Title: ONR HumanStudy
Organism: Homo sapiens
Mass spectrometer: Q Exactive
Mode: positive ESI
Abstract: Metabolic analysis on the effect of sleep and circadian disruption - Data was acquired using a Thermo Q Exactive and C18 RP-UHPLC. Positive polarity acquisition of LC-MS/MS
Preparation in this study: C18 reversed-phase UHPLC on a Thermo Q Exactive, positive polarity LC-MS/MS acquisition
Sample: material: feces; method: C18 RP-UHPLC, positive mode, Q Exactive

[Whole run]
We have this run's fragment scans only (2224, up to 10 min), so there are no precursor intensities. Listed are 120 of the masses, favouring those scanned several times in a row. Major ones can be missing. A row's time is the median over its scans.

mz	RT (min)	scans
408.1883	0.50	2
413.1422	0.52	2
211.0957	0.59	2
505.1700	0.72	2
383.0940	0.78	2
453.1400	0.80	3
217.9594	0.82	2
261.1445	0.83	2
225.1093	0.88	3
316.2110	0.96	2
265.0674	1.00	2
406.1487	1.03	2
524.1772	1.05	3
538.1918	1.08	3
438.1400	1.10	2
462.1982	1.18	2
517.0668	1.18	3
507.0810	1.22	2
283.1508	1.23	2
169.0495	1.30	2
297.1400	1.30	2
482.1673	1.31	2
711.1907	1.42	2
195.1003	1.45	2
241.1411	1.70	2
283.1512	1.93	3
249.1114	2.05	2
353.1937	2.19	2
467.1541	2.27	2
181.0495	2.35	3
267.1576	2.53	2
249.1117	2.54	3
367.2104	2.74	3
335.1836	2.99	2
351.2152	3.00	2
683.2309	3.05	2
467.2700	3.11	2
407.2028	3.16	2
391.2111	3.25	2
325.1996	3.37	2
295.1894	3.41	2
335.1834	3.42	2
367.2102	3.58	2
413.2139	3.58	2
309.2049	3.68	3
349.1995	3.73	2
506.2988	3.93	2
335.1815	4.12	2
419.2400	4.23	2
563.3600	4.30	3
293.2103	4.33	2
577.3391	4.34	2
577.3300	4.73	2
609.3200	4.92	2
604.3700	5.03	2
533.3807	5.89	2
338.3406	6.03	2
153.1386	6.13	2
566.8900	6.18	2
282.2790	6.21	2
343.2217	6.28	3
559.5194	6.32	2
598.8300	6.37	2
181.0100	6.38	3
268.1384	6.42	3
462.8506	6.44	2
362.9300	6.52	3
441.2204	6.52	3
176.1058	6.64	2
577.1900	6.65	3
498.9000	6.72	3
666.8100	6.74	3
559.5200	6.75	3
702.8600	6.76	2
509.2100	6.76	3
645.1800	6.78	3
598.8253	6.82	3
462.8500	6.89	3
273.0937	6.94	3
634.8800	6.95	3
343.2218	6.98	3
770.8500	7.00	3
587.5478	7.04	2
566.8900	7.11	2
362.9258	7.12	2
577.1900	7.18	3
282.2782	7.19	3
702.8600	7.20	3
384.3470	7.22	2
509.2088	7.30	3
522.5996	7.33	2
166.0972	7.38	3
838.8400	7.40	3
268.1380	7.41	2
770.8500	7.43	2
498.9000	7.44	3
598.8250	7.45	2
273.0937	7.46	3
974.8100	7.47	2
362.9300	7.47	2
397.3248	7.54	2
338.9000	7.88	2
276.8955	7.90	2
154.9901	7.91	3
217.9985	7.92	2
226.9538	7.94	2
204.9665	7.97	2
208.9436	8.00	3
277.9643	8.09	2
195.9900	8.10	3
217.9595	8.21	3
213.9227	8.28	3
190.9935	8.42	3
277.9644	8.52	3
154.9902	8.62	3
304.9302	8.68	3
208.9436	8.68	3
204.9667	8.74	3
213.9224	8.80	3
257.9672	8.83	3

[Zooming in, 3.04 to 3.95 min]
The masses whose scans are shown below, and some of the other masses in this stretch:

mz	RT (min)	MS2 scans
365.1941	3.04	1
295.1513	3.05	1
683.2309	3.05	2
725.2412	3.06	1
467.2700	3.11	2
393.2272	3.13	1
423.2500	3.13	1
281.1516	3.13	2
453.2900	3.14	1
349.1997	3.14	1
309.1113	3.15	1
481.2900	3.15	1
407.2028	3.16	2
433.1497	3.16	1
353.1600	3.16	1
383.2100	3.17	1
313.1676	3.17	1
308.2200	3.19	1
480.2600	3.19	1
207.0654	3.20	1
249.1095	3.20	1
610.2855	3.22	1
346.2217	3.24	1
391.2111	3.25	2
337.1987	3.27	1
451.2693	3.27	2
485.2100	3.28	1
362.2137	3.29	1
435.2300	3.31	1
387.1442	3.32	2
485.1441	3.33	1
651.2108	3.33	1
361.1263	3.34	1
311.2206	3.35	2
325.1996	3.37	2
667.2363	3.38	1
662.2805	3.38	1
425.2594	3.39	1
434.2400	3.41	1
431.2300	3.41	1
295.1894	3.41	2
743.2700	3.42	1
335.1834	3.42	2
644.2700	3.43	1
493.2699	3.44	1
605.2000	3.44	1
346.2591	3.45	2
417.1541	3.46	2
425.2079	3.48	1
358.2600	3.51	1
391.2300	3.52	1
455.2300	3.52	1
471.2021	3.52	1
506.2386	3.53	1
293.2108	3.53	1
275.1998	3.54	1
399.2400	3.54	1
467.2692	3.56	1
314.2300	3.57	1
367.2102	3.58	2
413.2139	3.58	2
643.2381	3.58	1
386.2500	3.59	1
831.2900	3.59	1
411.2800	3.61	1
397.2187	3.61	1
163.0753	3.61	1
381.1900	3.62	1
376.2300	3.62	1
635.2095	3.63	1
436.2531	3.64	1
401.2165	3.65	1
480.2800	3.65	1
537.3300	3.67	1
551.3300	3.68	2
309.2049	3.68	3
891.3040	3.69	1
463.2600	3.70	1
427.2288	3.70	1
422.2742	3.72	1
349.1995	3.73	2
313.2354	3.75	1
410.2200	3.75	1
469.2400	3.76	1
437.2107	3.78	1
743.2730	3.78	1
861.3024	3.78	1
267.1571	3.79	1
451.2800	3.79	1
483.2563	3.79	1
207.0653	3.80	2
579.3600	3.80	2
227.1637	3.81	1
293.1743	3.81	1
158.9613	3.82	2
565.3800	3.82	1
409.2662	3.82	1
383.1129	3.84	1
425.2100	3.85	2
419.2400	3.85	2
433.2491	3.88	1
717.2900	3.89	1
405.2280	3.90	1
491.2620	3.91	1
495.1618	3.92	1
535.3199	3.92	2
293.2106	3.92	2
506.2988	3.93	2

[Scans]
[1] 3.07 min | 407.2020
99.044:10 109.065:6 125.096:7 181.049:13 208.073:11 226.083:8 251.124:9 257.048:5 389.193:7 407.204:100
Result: Likely formula C20H32O7 ([M+Na]+, ion C20H32NaO7+). Estimated probability 0.79.
Annotated peaks: 407.204 = C20H32NaO7+ (precursor); 389.193 = C20H30NaO6+ (H2O lost); 251.124 = C12H20NaO4+; 208.073 = C11H12O4+•; 181.049 = C9H9O4+; 125.096 = C8H13O+; 109.065 = C7H9O+; 99.044 = C5H7O2+

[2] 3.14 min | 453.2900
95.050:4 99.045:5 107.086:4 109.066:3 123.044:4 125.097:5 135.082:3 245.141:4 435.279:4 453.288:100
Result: Precursor loses H2O to 435.279. Small ions: 125.097 C8H13O+, 109.066 C7H9O+, 107.086 C8H11+, 99.045 C5H7O2+. Ranked ion formulas (unconfirmed): C23H41N4O3S+ 0.17. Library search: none.

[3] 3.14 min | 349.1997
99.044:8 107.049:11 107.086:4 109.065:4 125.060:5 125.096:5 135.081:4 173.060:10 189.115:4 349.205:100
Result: Small ions: 107.086 C8H11+. Ranked ion formulas (unconfirmed): C20H29O5+ 0.46. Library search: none.

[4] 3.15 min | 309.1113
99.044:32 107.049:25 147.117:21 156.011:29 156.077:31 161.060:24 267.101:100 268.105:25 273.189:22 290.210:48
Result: Tentative composition C19H17O4+. Estimated probability 0.57.
Annotated peaks: 267.101 = C17H15O3+ (C2H2O lost); 161.060 = C10H9O2+; 107.049 = C7H7O+; 99.044 = C5H7O2+

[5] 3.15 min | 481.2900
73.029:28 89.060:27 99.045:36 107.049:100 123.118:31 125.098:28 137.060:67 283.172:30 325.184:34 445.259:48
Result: Small ions: 99.045 C5H7O2+, 89.060 C4H9O2+, 73.029 C3H5O2+. Possible markers: 89.060 (polyethylene glycol unit). Formula: undetermined. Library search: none.

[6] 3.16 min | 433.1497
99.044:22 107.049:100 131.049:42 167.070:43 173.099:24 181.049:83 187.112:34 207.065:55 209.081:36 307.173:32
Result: Likely formula C22H24O9 ([M+H]+, ion C22H25O9+). This scan alone may not settle the call. Estimated probability 0.78.
Annotated peaks: 209.081 = C11H13O4+; 207.065 = C11H11O4+; 187.112 = C13H15O+; 181.049 = C9H9O4+; 167.070 = C9H11O3+; 131.049 = C9H7O+; 107.049 = C7H7O+; 99.044 = C5H7O2+

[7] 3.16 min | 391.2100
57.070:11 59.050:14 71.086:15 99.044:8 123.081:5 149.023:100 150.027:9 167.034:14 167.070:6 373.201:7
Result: Small ions: 71.086 C5H11+, 59.050 C3H7O+, 57.070 C4H9+. Formula: undetermined. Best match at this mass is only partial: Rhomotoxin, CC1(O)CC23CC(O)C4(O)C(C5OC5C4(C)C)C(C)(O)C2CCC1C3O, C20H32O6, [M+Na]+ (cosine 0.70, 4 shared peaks).

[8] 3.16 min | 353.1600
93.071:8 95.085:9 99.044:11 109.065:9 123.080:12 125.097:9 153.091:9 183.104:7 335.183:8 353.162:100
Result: Small ions: 95.085 C7H11+, 93.071 C7H9+. Formula: undetermined. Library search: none.

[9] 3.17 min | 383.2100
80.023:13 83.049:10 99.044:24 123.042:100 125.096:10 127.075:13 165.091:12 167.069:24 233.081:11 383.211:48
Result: Small ions: 80.023 C3H2N3+. Ranked ion formulas (unconfirmed): C18H31N4O3S+ 0.10. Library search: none.

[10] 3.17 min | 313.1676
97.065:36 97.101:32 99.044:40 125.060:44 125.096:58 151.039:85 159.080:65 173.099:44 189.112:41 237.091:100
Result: Small ions: 97.101 C7H13+. Ranked ion formulas (unconfirmed): C15H26N2O3P+ 0.59. If right, neutral C15H25N2O3P, [M+H]+. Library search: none.

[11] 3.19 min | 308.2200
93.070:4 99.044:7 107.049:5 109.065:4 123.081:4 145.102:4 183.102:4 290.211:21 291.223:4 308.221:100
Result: The ion is C18H30NO3+. This scan alone may not settle the call. Estimated probability 0.95.
Annotated peaks: 308.221 = C18H30NO3+ (precursor); 290.211 = C18H28NO2+ (H2O lost); 183.102 = C10H15O3+; 145.102 = C11H13+; 123.081 = C8H11O+; 109.065 = C7H9O+; 107.049 = C7H7O+; 99.044 = C5H7O2+; 93.070 = C7H9+

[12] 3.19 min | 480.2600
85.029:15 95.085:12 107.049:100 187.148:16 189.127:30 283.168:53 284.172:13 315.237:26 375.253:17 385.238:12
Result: Tentatively OCC1OC(OC(CCCCc2ccc(O)cc2)CCc2ccc(O)cc2)C(O)C(O)C1O or a related isomer (C25H34O8, [M+NH4]+). This scan alone may not settle the call. Estimated probability 0.53.
Annotated peaks: 385.238 = C24H33O4+ (CH5NO4 lost); 375.253 = C23H35O4+; 283.168 = C19H23O2+; 189.127 = C13H17O+; 187.148 = C14H19+; 107.049 = C7H7O+; 95.085 = C7H11+; 85.029 = C4H5O2+

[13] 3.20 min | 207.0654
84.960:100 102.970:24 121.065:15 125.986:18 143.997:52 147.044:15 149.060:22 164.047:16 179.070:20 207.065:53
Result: Tentative composition C11H11O4+. Much of the strong signal is not assigned to this ion.

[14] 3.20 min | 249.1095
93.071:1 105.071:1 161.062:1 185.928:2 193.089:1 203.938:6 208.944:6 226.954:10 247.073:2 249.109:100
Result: The ion is C12H18NaO4+. Another ion of the same compound would help confirm this.

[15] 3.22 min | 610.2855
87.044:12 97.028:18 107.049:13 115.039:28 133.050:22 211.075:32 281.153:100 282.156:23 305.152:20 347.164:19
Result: Tentatively Aceroside III, OCC1(O)COC(OCC2OC(OC3CCCCc4ccc(O)c(c4)Oc4ccc(cc4)CC3)C(O)C(O)C2O)C1O or a related isomer (C30H40O12, [M+NH4]+). Estimated probability 0.52.
Annotated peaks: 305.152 = C21H21O2+; 281.153 = C19H21O2+; 211.075 = C14H11O2+; 133.050 = C5H9O4+; 115.039 = C5H7O3+; 107.049 = C7H7O+; 97.028 = C5H5O2+; 87.044 = C4H7O2+
Chance of each structure for C30H40O12 [M+NH4]+: Aceroside III, OCC1(O)COC(OCC2OC(OC3CCCCc4ccc(O)c(c4)Oc4ccc(cc4)CC3)C(O)C(O)C2O)C1O (34%); OCC1(O)COC(OCC2OC(OC3CCCCc4ccc(O)c(c4)Oc4cccc(c4)CC3)C(O)C(O)C2O)C1O (13%); not listed (53%)

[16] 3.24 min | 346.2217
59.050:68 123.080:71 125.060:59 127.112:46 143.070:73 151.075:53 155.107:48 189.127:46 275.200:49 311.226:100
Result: Small ions: 59.050 C3H7O+. Formula: undetermined. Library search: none.

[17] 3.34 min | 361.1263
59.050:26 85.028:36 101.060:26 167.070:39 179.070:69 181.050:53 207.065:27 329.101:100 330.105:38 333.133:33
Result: Likely formula C19H20O7 ([M+H]+, ion C19H21O7+). Estimated probability 0.96.
Annotated peaks: 333.133 = C18H21O6+ (CO lost); 329.101 = C18H17O6+ (CH4O lost); 207.065 = C11H11O4+; 181.050 = C9H9O4+; 179.070 = C10H11O3+; 167.070 = C9H11O3+; 101.060 = C5H9O2+; 85.028 = C4H5O2+; 59.050 = C3H7O+

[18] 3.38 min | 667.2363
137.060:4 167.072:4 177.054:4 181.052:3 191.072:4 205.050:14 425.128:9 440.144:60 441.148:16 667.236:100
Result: Tentatively COc1cc(C(O)C(CO)Oc2c(OC)cc(C3OCC4C(c5cc(OC)c(O)c(OC)c5)OCC34)cc2OC)cc(OC)c1O or a related isomer (C33H40O13, [M+Na]+). Estimated probability 0.52. Likely class: Furanoid lignans.
Annotated peaks: 667.236 = C33H40NaO13+ (precursor); 205.050 = C11H9O4+; 177.054 = C10H9O3+; 137.060 = C8H9O2+
Chance of each structure for C33H40O13 [M+Na]+: COc1cc(C(O)C(CO)Oc2c(OC)cc(C3OCC4C(c5cc(OC)c(O)c(OC)c5)OCC34)cc2OC)cc(OC)c1O (32%); COc1cc(C2OCC3C(c4cc(OC)c(OC(CO)C(O)c5ccc(OC)c(O)c5OC)c(OC)c4)OCC23)cc(OC)c1O (21%); not listed (47%)

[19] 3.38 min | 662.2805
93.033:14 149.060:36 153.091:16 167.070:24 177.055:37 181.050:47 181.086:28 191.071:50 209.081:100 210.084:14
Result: Elutes with scan 18, and the two masses fit one molecule, C33H40O13, as [M+Na]+ there and [M+NH4]+ here. So this ion is probably C33H44NO13+.
Annotated peaks: 209.081 = C11H13O4+; 191.071 = C11H11O3+; 181.086 = C10H13O3+; 181.050 = C9H9O4+; 177.055 = C10H9O3+; 167.070 = C9H11O3+; 153.091 = C9H13O2+; 149.060 = C9H9O2+; 93.033 = C6H5O+

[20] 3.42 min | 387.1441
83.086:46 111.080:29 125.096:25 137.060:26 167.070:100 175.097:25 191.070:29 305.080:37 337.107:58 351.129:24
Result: The ion is C21H23O7+. Estimated probability 1.00.
Annotated peaks: 337.107 = C20H17O5+; 305.080 = C19H13O4+; 191.070 = C11H11O3+; 175.097 = C8H15O4+; 167.070 = C9H11O3+; 137.060 = C8H9O2+; 125.096 = C8H13O+; 111.080 = C7H11O+; 83.086 = C6H11+

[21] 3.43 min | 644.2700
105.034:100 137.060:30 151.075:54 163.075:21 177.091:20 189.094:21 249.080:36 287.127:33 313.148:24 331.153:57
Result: The ion is C33H42NO12+. Estimated probability 0.99.
Annotated peaks: 331.153 = C19H23O5+; 313.148 = C12H25O9+; 287.127 = C17H19O4+; 249.080 = C16H11NO2+•; 177.091 = C11H13O2+; 163.075 = C10H11O2+; 151.075 = C9H11O2+; 137.060 = C8H9O2+; 105.034 = C7H5O+

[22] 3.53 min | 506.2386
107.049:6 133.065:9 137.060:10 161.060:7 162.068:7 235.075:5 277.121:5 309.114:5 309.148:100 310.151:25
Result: Likely formula C26H32O9 ([M+NH4]+, ion C26H36NO9+). Estimated probability 0.96.
Annotated peaks: 309.148 = C20H21O3+; 277.121 = C19H17O2+; 235.075 = C16H11O2+; 161.060 = C10H9O2+; 137.060 = C8H9O2+; 133.065 = C9H9O+; 107.049 = C7H7O+

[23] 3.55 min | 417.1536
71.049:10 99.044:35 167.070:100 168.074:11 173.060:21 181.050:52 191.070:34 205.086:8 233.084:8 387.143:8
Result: The ion is C22H25O8+. Estimated probability 0.96.
Annotated peaks: 387.143 = C21H23O7+ (CH2O lost); 205.086 = C12H13O3+; 191.070 = C11H11O3+; 181.050 = C9H9O4+; 173.060 = C11H9O2+; 167.070 = C9H11O3+; 99.044 = C5H7O2+; 71.049 = C4H7O+

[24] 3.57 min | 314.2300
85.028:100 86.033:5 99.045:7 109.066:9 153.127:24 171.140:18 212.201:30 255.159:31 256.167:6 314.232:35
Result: The ion is C17H32NO4+. Estimated probability 1.00. Likely class: Fatty Acyls.
Annotated peaks: 314.232 = C17H32NO4+ (precursor); 255.159 = C14H23O4+ (C3H9N lost); 212.201 = C13H26NO+; 153.127 = C10H17O+; 109.066 = C7H9O+; 99.045 = C5H7O2+; 85.028 = C4H5O2+

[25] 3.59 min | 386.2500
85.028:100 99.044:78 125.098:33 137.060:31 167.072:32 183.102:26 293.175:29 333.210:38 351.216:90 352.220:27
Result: Tentative composition C20H36NO6+. This scan alone may not settle the call. Estimated probability 0.80.
Annotated peaks: 351.216 = C20H31O5+ (H2O + NH3 lost); 293.175 = C17H25O4+; 183.102 = C10H15O3+; 167.072 = C12H9N+•; 137.060 = C8H9O2+; 99.044 = C5H7O2+; 85.028 = C4H5O2+

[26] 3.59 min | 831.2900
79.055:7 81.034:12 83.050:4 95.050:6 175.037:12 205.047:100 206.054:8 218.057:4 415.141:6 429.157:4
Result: Small ions: 95.050 C6H7O+, 79.055 C6H7+. Formula: undetermined. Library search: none.

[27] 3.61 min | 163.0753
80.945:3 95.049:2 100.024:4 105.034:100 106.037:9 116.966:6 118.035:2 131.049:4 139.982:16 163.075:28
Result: The ion is C10H11O2+. Estimated probability 1.00.
Annotated peaks: 163.075 = C10H11O2+ (precursor); 131.049 = C9H7O+ (CH4O lost); 105.034 = C7H5O+ (C3H6O lost)
Chance of each structure for C10H10O2 [M+H]+: Allyl benzoate, C=CCOC(=O)c1ccccc1 (25%); Benzoylacetone, CC(=O)CC(=O)c1ccccc1 (17%); not listed (58%)

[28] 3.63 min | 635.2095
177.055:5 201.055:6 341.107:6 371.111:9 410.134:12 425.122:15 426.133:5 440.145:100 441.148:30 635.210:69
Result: Likely formula C32H36O12 ([M+Na]+, ion C32H36NaO12+). Estimated probability 0.96. Likely class: Furanoid lignans.
Annotated peaks: 635.210 = C32H36NaO12+ (precursor); 201.055 = C12H9O3+; 177.055 = C10H9O3+
Chance of each structure for C32H36O12 [M+Na]+: COc1cc(C(=O)C(CO)Oc2c(OC)cc(C3OCC4C(c5cc(OC)c(O)c(OC)c5)OCC34)cc2OC)ccc1O (in silico) (16%); not listed (84%)

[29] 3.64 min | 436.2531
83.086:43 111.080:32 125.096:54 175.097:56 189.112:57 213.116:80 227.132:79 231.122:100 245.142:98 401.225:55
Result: The ion is C20H38NO9+. Estimated probability 0.99. Likely class: Glycerolipids.
Annotated peaks: 231.122 = C11H19O5+; 227.132 = C15H17NO+•; 213.116 = C14H15NO+•; 189.112 = C9H17O4+; 175.097 = C8H15O4+; 125.096 = C8H13O+; 111.080 = C7H11O+; 83.086 = C6H11+

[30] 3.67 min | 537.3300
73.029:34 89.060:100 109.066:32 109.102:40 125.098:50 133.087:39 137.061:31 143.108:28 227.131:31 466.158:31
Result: Small ions: 143.108 C8H15O2+, 109.102 C8H13+, 109.066 C7H9O+, 89.060 C4H9O2+, 73.029 C3H5O2+. Possible markers: 89.060 (polyethylene glycol unit). Formula: undetermined. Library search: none.

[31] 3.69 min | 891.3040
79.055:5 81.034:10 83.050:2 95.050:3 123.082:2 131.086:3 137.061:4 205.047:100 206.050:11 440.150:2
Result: Likely formula C44H52O18 ([M+Na]+, ion C44H52NaO18+). Estimated probability 0.77.
Annotated peaks: 205.047 = C9H10NaO4+; 81.034 = C5H5O+; 79.055 = C6H7+
Chance of each structure for C44H52O18 [M+Na]+: COc1cc(C(=O)C(CO)Oc2c(OC)cc(C3OCC4C(c5cc(OC)c(OC(CO)C(O)c6cc(OC)c(O)c(OC)c6)c(OC)c5)OCC34)cc2OC)cc(OC)c1O (in silico) (14%); COc1cc(C(=O)C(CO)Oc2c(OC)cc(C(O)C(CO)Oc3c(OC)cc(C4OCC5C(c6cc(OC)c(O)c(OC)c6)OCC45)cc3OC)cc2OC)cc(OC)c1O (in silico) (4%); not listed (82%)

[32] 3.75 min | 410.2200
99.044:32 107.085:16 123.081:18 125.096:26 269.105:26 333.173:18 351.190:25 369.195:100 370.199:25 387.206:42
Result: Small ions: 107.085 C8H11+. Formula: undetermined. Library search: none.

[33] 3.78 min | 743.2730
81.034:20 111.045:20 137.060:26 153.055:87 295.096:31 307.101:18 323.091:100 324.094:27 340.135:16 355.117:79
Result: Small ions: 111.045 C6H7O2+, 81.034 C5H5O+. Formula: undetermined. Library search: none.

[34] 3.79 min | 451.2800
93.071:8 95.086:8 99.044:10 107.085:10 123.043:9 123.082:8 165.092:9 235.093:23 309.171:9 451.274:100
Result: Ranked ion formulas (unconfirmed): C24H39N2O6+ 0.67. Assuming C24H39N2O6+: fragments: 309.171 C17H25O5+, 235.093 C8H15N2O6+, 165.092 C10H13O2+, 123.082 C8H11O+, 123.043 C7H7O2+, 107.085 C8H11+, 99.044 C5H7O2+, 95.086 C7H11+, 93.071 C7H9+. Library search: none.

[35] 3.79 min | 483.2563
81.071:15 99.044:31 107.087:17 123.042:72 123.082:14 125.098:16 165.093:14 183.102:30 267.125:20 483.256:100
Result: Tentative composition C23H40NaO9+. Another ion of the same compound would help confirm this. Estimated probability 0.71.
Annotated peaks: 483.256 = C23H40NaO9+ (precursor); 183.102 = C10H15O3+; 123.042 = C5H8NaO2+; 107.087 = C8H11+; 99.044 = C5H7O2+; 81.071 = C6H9+

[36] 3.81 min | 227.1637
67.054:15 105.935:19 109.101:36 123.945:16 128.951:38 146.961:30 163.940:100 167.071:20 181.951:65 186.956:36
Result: Tentative composition C13H23O3+. Much of the strong signal is not assigned to this ion.

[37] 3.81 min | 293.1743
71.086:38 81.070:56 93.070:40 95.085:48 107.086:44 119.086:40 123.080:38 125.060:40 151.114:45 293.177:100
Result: The ion is C17H25O4+. Estimated probability 0.98.
Annotated peaks: 293.177 = C17H25O4+ (precursor); 125.060 = C7H9O2+; 123.080 = C8H11O+; 119.086 = C9H11+; 107.086 = C8H11+; 95.085 = C7H11+; 93.070 = C7H9+; 81.070 = C6H9+; 71.086 = C5H11+

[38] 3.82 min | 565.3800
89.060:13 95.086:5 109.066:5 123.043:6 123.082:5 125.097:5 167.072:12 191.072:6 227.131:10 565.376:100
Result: Small ions: 125.097 C8H13O+, 123.082 C8H11O+, 109.066 C7H9O+, 95.086 C7H11+, 89.060 C4H9O2+. Possible markers: 89.060 (polyethylene glycol unit). Formula: undetermined. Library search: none.

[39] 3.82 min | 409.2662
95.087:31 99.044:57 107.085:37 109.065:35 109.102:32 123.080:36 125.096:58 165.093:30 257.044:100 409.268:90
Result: Small ions: 109.102 C8H13+, 107.085 C8H11+, 95.087 C7H11+. Formula: undetermined. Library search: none.

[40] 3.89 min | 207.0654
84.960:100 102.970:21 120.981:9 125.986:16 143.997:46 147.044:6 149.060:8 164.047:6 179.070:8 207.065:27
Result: Tentative composition C11H11O4+. Much of the strong signal is not assigned to this ion.

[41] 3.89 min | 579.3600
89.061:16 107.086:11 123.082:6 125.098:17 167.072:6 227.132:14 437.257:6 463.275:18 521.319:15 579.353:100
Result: Small ions: 123.082 C8H11O+, 107.086 C8H11+, 89.061 C4H9O2+. Possible markers: 89.061 (polyethylene glycol unit). Formula: undetermined. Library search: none.

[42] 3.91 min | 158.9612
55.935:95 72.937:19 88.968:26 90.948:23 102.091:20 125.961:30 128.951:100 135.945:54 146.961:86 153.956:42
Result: Reads as inorganic or metal-containing ion. Estimated probability 0.80.

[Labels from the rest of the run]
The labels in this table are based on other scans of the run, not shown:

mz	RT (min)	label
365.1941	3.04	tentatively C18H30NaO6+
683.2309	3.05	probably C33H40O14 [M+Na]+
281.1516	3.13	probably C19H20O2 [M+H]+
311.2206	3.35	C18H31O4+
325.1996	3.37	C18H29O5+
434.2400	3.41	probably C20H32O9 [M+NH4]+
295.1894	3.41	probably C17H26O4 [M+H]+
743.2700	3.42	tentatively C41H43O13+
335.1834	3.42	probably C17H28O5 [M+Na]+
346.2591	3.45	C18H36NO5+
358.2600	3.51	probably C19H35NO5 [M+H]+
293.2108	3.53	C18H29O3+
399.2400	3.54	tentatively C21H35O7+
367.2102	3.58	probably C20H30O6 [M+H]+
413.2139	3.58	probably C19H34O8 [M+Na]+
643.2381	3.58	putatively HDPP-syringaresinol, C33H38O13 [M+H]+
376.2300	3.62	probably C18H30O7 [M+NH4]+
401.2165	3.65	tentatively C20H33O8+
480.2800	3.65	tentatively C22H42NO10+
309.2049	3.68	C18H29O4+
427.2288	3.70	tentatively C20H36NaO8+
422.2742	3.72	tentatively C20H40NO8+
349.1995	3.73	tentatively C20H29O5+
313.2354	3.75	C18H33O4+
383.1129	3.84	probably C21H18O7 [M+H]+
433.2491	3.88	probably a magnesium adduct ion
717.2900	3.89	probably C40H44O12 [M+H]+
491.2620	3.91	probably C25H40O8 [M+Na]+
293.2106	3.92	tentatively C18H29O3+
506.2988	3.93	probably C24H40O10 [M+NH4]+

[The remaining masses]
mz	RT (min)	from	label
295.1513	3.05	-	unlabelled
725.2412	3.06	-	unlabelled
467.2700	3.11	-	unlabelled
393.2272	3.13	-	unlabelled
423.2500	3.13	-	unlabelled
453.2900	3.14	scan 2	unlabelled
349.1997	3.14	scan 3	unlabelled
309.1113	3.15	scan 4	tentatively C19H17O4+
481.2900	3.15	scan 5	unlabelled
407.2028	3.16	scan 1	probably C20H32O7 [M+Na]+
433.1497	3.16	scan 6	probably C22H24O9 [M+H]+
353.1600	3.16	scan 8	unlabelled
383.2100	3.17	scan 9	unlabelled
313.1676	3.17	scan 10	unlabelled
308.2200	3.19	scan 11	probably C18H30NO3+
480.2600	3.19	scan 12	tentatively OCC1OC(OC(CCCCc2ccc(O)cc2)CCc2ccc(O)cc2)C(O)C(O)C1O or an isomer, C25H34O8 [M+NH4]+
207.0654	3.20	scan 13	tentatively C11H11O4+ (the spectrum may be mixed)
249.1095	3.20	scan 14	probably C12H18NaO4+
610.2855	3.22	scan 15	tentatively Aceroside III or an isomer, C30H40O12 [M+NH4]+
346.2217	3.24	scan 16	unlabelled
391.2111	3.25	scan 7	unlabelled
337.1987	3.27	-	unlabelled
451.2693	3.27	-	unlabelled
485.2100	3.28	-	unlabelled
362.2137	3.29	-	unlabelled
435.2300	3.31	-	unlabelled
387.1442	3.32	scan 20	C21H23O7+
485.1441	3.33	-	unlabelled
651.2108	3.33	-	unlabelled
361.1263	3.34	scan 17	probably C19H20O7 [M+H]+
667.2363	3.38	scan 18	tentatively COc1cc(C(O)C(CO)Oc2c(OC)cc(C3OCC4C(c5cc(OC)c(O)c(OC)c5)OCC34)cc2OC)cc(OC)c1O or an isomer, C33H40O13 [M+Na]+
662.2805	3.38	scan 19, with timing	probably [M+NH4]+ of the molecule that gives 667.2363 (C33H40O13)
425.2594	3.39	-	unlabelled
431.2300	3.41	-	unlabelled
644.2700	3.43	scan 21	C33H42NO12+
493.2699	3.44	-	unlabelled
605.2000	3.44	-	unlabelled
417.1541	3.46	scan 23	C22H25O8+
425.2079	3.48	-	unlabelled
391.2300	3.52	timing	probably [M+H]+ of the molecule that gives 413.2139 (C19H34O8)
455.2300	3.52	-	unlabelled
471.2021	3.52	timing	probably [M+H-H2O]+ of the molecule that gives 506.2386 (C26H32O9)
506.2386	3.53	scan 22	probably C26H32O9 [M+NH4]+
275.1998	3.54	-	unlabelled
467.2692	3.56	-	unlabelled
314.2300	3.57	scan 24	C17H32NO4+
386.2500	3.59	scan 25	tentatively C20H36NO6+
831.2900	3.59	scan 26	unlabelled
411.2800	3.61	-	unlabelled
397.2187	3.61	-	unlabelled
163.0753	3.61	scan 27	C10H11O2+
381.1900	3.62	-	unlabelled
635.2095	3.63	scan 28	probably C32H36O12 [M+Na]+
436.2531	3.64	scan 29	C20H38NO9+
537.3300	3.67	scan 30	unlabelled
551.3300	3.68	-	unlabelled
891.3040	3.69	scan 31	probably C44H52O18 [M+Na]+
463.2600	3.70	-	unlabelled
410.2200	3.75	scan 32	unlabelled
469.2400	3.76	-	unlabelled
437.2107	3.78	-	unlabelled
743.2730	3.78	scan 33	unlabelled
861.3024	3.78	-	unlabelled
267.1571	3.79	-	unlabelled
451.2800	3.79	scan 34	unlabelled
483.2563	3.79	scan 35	tentatively C23H40NaO9+
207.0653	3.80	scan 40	tentatively C11H11O4+ (the spectrum may be mixed)
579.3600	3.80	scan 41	unlabelled
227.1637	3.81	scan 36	tentatively C13H23O3+ (the spectrum may be mixed)
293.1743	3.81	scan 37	C17H25O4+
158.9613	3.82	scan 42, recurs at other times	probably an inorganic or metal-containing ion (perhaps background, or a peak's tail)
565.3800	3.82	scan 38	unlabelled
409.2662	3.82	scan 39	unlabelled
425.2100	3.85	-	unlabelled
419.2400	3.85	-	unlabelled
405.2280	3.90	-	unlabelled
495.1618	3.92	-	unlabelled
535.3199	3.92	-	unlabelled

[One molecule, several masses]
- At 3.38 min, 2 masses probably come from one molecule, tentatively COc1cc(C(O)C(CO)Oc2c(OC)cc(C3OCC4C(c5cc(OC)c(O)c(OC)c5)OCC34)cc2OC)cc(OC)c1O or an isomer (C33H40O13): 667.2363 [M+Na]+ and 662.2805 [M+NH4]+.
- At 3.53 min, 2 masses probably come from one molecule, C26H32O9: 506.2386 [M+NH4]+ and 471.2021 [M+H-H2O]+.
- At 3.58 min, 2 masses probably come from one molecule, C19H34O8: 413.2139 [M+Na]+ and 391.2300 [M+H]+.